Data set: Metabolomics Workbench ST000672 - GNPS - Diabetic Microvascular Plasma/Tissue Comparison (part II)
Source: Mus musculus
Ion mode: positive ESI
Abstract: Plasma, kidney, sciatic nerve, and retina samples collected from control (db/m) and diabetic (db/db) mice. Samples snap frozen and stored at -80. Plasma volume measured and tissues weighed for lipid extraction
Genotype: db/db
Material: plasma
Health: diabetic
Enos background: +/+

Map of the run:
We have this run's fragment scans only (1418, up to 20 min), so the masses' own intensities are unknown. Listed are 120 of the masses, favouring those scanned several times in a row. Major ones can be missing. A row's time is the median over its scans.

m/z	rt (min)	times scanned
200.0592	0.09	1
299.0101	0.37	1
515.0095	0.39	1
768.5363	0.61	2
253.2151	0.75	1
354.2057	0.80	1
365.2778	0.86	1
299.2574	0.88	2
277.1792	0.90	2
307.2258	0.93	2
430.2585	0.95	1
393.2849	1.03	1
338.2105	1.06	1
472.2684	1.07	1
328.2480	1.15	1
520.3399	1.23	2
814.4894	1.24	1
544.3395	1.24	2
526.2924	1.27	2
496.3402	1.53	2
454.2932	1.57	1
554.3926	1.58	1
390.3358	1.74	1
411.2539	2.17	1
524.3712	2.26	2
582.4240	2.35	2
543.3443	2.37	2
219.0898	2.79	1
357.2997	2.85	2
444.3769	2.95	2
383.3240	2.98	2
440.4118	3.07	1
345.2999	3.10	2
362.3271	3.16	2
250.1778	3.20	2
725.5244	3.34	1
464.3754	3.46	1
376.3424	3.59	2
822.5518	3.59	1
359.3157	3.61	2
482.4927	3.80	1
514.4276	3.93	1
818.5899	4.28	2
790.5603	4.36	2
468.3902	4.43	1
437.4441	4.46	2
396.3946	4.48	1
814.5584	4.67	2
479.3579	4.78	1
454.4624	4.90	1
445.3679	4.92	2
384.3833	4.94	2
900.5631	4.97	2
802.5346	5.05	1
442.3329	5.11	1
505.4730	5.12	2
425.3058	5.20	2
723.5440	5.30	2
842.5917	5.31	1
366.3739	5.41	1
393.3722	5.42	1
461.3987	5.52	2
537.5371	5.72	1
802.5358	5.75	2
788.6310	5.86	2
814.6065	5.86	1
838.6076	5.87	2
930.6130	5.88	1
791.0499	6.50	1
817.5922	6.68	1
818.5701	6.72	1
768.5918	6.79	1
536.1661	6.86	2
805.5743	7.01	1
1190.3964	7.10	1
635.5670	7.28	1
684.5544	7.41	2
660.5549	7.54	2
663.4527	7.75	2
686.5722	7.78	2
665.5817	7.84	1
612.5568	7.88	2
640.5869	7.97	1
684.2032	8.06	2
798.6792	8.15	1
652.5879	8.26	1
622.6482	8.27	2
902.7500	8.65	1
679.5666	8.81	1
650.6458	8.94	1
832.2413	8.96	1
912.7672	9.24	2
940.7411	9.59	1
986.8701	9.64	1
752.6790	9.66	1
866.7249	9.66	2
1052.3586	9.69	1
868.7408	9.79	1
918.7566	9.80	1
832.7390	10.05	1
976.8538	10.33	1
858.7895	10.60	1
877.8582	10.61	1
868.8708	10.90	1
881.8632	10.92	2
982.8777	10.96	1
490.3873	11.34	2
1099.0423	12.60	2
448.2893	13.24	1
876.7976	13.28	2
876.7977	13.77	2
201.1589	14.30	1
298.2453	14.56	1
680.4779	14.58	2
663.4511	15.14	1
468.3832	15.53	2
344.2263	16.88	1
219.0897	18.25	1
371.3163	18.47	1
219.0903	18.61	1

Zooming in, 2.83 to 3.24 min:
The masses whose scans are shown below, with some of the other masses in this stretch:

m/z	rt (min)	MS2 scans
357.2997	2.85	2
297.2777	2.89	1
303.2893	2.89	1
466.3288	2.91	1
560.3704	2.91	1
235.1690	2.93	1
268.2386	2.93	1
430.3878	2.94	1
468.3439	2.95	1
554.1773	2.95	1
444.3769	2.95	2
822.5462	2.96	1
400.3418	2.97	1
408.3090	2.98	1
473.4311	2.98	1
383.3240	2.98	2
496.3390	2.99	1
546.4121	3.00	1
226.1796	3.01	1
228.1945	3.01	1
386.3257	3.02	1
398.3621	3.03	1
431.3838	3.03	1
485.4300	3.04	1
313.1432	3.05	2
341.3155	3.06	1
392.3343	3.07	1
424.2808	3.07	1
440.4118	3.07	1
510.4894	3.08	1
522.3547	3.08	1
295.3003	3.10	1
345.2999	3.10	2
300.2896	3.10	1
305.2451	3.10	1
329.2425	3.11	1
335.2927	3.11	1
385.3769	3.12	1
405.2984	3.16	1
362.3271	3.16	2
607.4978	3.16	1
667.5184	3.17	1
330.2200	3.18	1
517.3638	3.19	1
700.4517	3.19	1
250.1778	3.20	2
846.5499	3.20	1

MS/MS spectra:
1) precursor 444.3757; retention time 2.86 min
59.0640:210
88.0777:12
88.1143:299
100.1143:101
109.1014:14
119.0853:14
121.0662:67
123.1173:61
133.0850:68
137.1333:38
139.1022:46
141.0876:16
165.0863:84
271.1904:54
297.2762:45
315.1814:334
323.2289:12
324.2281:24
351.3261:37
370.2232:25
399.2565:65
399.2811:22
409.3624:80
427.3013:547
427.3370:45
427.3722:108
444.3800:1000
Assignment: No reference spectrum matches. No confident formula. Low-mass fragments fit 137.1333 C10H17+, 123.1173 C9H15+.

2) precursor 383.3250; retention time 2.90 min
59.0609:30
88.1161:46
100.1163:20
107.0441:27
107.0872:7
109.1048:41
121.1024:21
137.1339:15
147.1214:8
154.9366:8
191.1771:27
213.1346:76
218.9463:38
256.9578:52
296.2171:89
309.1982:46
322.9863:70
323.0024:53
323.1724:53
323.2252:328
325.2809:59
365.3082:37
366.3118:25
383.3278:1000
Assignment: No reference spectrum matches. No confident formula. Low-mass fragments fit 121.1024 C9H13+, 59.0609 C2H7N2+.

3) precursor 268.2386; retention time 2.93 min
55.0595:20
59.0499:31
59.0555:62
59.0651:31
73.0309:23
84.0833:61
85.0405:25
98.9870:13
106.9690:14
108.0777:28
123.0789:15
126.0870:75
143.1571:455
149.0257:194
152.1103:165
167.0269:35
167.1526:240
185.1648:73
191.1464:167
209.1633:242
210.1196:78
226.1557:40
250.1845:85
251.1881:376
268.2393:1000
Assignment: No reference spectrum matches. No confident formula. Low-mass fragments fit 85.0405 C3H5N2O+, 59.0499 C3H7O+.

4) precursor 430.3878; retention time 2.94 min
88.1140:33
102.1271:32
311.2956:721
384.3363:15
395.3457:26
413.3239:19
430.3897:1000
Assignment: Best ion formula, uncertain: C25H52NO4+. A better scan would help confirm this.
Fragment ions: m/z 102.1271 C6H16N+; m/z 311.2956 C20H39O2+ (C5H13NO2 lost); m/z 430.3897 C25H52NO4+ (precursor)

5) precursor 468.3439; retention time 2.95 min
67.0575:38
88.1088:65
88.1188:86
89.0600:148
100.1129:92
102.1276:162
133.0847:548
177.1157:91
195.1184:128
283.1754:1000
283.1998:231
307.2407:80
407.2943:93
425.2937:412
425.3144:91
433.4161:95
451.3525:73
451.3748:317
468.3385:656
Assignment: Ion formula C23H51NO6P+; adduct and structure open. A better scan would help confirm this.

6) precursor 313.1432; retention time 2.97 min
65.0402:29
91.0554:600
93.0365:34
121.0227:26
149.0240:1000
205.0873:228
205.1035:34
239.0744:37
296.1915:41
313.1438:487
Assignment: [M+H]+ of C19H20O4; probably Benzyl butyl phthalate, CCCCOC(=O)c1ccccc1C(=O)OCc1ccccc1 or a near isomer. Class: Benzene and substituted derivatives.
Fragment ions: m/z 91.0554 C7H7+; m/z 149.0240 C8H5O3+ (C11H16O lost); m/z 205.0873 C12H13O3+ (C7H8O lost); m/z 313.1438 C19H21O4+ (precursor)
Candidates for C19H20O4 [M+H]+, with the chance of each: Benzyl butyl phthalate, CCCCOC(=O)c1ccccc1C(=O)OCc1ccccc1 (0.45); none of these (0.55)

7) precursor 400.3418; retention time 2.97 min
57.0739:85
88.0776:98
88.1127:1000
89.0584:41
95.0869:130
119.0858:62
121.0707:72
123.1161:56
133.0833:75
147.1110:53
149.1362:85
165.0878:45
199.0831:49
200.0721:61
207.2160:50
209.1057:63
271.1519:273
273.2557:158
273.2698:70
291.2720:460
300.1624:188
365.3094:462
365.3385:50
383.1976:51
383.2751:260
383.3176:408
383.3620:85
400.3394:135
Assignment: Ion formula C23H46NO4+; adduct and structure open.

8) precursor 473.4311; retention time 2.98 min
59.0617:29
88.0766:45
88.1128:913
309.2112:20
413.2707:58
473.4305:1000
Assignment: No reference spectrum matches. Candidate ion formulas, none certain: C27H57N2O4+, score 0.58. Under C27H57N2O4+: peaks explained: 88.1128 C5H14N+, 88.0766 C4H10NO+.

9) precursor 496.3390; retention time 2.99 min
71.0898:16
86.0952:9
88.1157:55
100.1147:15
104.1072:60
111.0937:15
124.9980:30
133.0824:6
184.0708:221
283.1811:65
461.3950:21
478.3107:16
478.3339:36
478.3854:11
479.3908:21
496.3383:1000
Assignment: Ion formula C24H51NO7P+; adduct and structure open. A better scan would help confirm this.

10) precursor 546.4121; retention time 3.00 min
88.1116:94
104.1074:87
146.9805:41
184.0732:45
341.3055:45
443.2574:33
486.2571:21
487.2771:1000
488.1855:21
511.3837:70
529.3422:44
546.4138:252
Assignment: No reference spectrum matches. No confident formula. Low-mass fragments fit 104.1074 C5H14NO+, 88.1116 C5H14N+.

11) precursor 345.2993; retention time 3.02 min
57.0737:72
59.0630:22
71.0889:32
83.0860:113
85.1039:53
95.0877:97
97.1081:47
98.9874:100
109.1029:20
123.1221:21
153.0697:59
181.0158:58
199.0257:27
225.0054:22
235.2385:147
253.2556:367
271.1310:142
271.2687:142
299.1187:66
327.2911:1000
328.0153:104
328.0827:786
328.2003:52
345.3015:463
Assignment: Ion formula C20H41O4+; adduct and structure open. A better scan would help confirm this.

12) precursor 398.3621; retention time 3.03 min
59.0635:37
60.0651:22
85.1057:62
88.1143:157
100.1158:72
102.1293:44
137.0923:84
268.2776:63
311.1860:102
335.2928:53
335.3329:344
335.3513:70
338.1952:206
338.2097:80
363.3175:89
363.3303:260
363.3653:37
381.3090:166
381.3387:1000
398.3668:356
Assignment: Best ion formula, uncertain: C24H48NO3+.
Fragment ions: m/z 335.3329 C23H43O+ (CH5NO2 lost); m/z 381.3387 C24H45O3+ (NH3 lost); m/z 398.3668 C24H48NO3+ (precursor)

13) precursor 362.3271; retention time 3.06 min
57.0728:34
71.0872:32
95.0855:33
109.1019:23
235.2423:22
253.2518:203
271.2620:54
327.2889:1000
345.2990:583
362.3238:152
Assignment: Likely the lipid MG 17:0 (C20H40O4, [M+NH4]+).
Fragment ions: m/z 253.2518 C17H33O+; m/z 327.2889 C20H39O3+ (H2O + NH3 lost); m/z 345.2990 C20H41O4+ (NH3 lost); m/z 362.3238 C20H44NO4+ (precursor)

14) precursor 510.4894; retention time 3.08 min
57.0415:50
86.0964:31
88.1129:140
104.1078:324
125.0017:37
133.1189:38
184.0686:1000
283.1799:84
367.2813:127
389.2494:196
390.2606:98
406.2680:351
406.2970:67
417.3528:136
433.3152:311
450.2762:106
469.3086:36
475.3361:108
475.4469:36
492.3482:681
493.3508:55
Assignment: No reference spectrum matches. No confident formula. Low-mass fragments fit 104.1078 C5H14NO+, 88.1129 C5H14N+.

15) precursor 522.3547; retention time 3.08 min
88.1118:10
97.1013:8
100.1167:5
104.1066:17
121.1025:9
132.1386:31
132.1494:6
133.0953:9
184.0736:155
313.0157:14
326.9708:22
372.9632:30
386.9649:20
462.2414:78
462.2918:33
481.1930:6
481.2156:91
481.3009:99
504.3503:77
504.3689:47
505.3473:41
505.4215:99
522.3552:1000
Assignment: LPC 18:1, C26H52NO7P, [M+H]+; lysophosphatidylcholine by its class-specific fragments.
Fragment ions: m/z 88.1118 C5H14N+; m/z 97.1013 C7H13+; m/z 104.1066 C5H14NO+; m/z 121.1025 C9H13+; m/z 132.1386 C7H18NO+; m/z 184.0736 C5H15NO4P+; m/z 522.3552 C26H53NO7P+ (precursor)

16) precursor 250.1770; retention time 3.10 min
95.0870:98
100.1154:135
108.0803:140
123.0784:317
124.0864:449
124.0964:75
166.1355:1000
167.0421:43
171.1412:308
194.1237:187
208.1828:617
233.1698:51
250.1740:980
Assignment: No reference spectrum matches. No confident formula.

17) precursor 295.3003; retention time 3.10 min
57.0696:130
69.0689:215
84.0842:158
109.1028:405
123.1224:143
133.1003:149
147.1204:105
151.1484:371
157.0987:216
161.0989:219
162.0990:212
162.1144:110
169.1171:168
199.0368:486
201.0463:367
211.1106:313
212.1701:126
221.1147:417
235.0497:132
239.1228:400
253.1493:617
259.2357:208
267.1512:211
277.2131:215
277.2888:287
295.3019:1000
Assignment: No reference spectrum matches. No confident formula. Low-mass fragments fit 151.1484 C11H19+, 57.0696 C4H9+.

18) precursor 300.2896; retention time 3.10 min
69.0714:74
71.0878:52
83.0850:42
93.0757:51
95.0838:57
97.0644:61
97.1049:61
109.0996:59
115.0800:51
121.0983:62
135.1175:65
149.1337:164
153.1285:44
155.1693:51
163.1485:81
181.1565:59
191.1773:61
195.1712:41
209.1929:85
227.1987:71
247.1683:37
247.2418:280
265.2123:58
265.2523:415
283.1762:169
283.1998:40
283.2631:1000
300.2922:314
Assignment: Best ion formula, uncertain: C18H38NO2+. This ion alone may not settle the call.
Fragment ions: m/z 83.0850 C6H11+; m/z 97.0644 C6H9O+; m/z 135.1175 C10H15+; m/z 149.1337 C11H17+; m/z 153.1285 C10H17O+; m/z 163.1485 C12H19+; m/z 247.2418 C18H31+ (2 H2O + NH3 lost); m/z 265.2523 C18H33O+ (H2O + NH3 lost); m/z 283.2631 C18H35O2+ (NH3 lost); m/z 300.2922 C18H38NO2+ (precursor)

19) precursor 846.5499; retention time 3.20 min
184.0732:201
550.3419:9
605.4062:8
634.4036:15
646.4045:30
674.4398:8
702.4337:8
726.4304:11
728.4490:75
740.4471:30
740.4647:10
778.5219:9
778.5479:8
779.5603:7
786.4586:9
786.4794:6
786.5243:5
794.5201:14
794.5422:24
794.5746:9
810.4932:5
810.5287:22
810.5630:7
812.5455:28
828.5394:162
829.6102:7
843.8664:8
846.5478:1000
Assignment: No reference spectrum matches. No confident formula. Precursor loses H2O to 828.5394, 2 H2O to 810.5287.

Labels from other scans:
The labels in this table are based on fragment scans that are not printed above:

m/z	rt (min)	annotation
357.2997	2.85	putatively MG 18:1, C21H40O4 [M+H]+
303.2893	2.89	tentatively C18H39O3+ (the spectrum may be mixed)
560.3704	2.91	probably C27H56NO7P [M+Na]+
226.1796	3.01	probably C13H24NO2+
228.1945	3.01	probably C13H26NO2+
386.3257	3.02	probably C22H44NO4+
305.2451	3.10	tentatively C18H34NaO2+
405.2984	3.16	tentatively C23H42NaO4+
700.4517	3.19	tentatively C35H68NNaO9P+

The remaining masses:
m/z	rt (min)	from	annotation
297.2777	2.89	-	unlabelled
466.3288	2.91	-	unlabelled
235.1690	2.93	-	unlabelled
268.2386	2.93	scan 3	unlabelled
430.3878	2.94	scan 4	tentatively C25H52NO4+
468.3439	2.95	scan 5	probably C23H51NO6P+
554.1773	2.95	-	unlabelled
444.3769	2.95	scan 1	unlabelled
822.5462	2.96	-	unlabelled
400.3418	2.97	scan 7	probably C23H46NO4+
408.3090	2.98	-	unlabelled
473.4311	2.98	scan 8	unlabelled
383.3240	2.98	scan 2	unlabelled
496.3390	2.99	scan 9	probably C24H51NO7P+
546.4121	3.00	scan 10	unlabelled
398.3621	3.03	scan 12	tentatively C24H48NO3+
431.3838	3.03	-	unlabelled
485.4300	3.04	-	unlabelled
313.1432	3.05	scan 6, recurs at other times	likely Benzyl butyl phthalate or an isomer, C19H20O4 [M+H]+, usually a lab contaminant (perhaps background, or a peak's tail)
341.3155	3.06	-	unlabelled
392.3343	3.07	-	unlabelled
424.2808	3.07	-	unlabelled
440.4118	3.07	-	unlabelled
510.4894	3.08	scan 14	unlabelled
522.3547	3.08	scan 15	LPC 18:1, C26H52NO7P [M+H]+
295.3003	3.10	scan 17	unlabelled
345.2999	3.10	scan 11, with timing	probably [M+H]+ of the molecule that gives 362.3271 (likely MG 17:0)
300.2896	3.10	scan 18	tentatively C18H38NO2+
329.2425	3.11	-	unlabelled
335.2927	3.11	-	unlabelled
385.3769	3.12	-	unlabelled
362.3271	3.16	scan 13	likely MG 17:0, C20H40O4 [M+NH4]+
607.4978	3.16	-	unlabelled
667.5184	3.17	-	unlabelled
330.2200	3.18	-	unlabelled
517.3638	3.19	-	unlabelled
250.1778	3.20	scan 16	unlabelled
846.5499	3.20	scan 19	unlabelled

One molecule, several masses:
- At 3.16 min, 2 masses probably come from one molecule, likely MG 17:0 (C20H40O4): 362.3271 [M+NH4]+ and 345.2999 [M+H]+.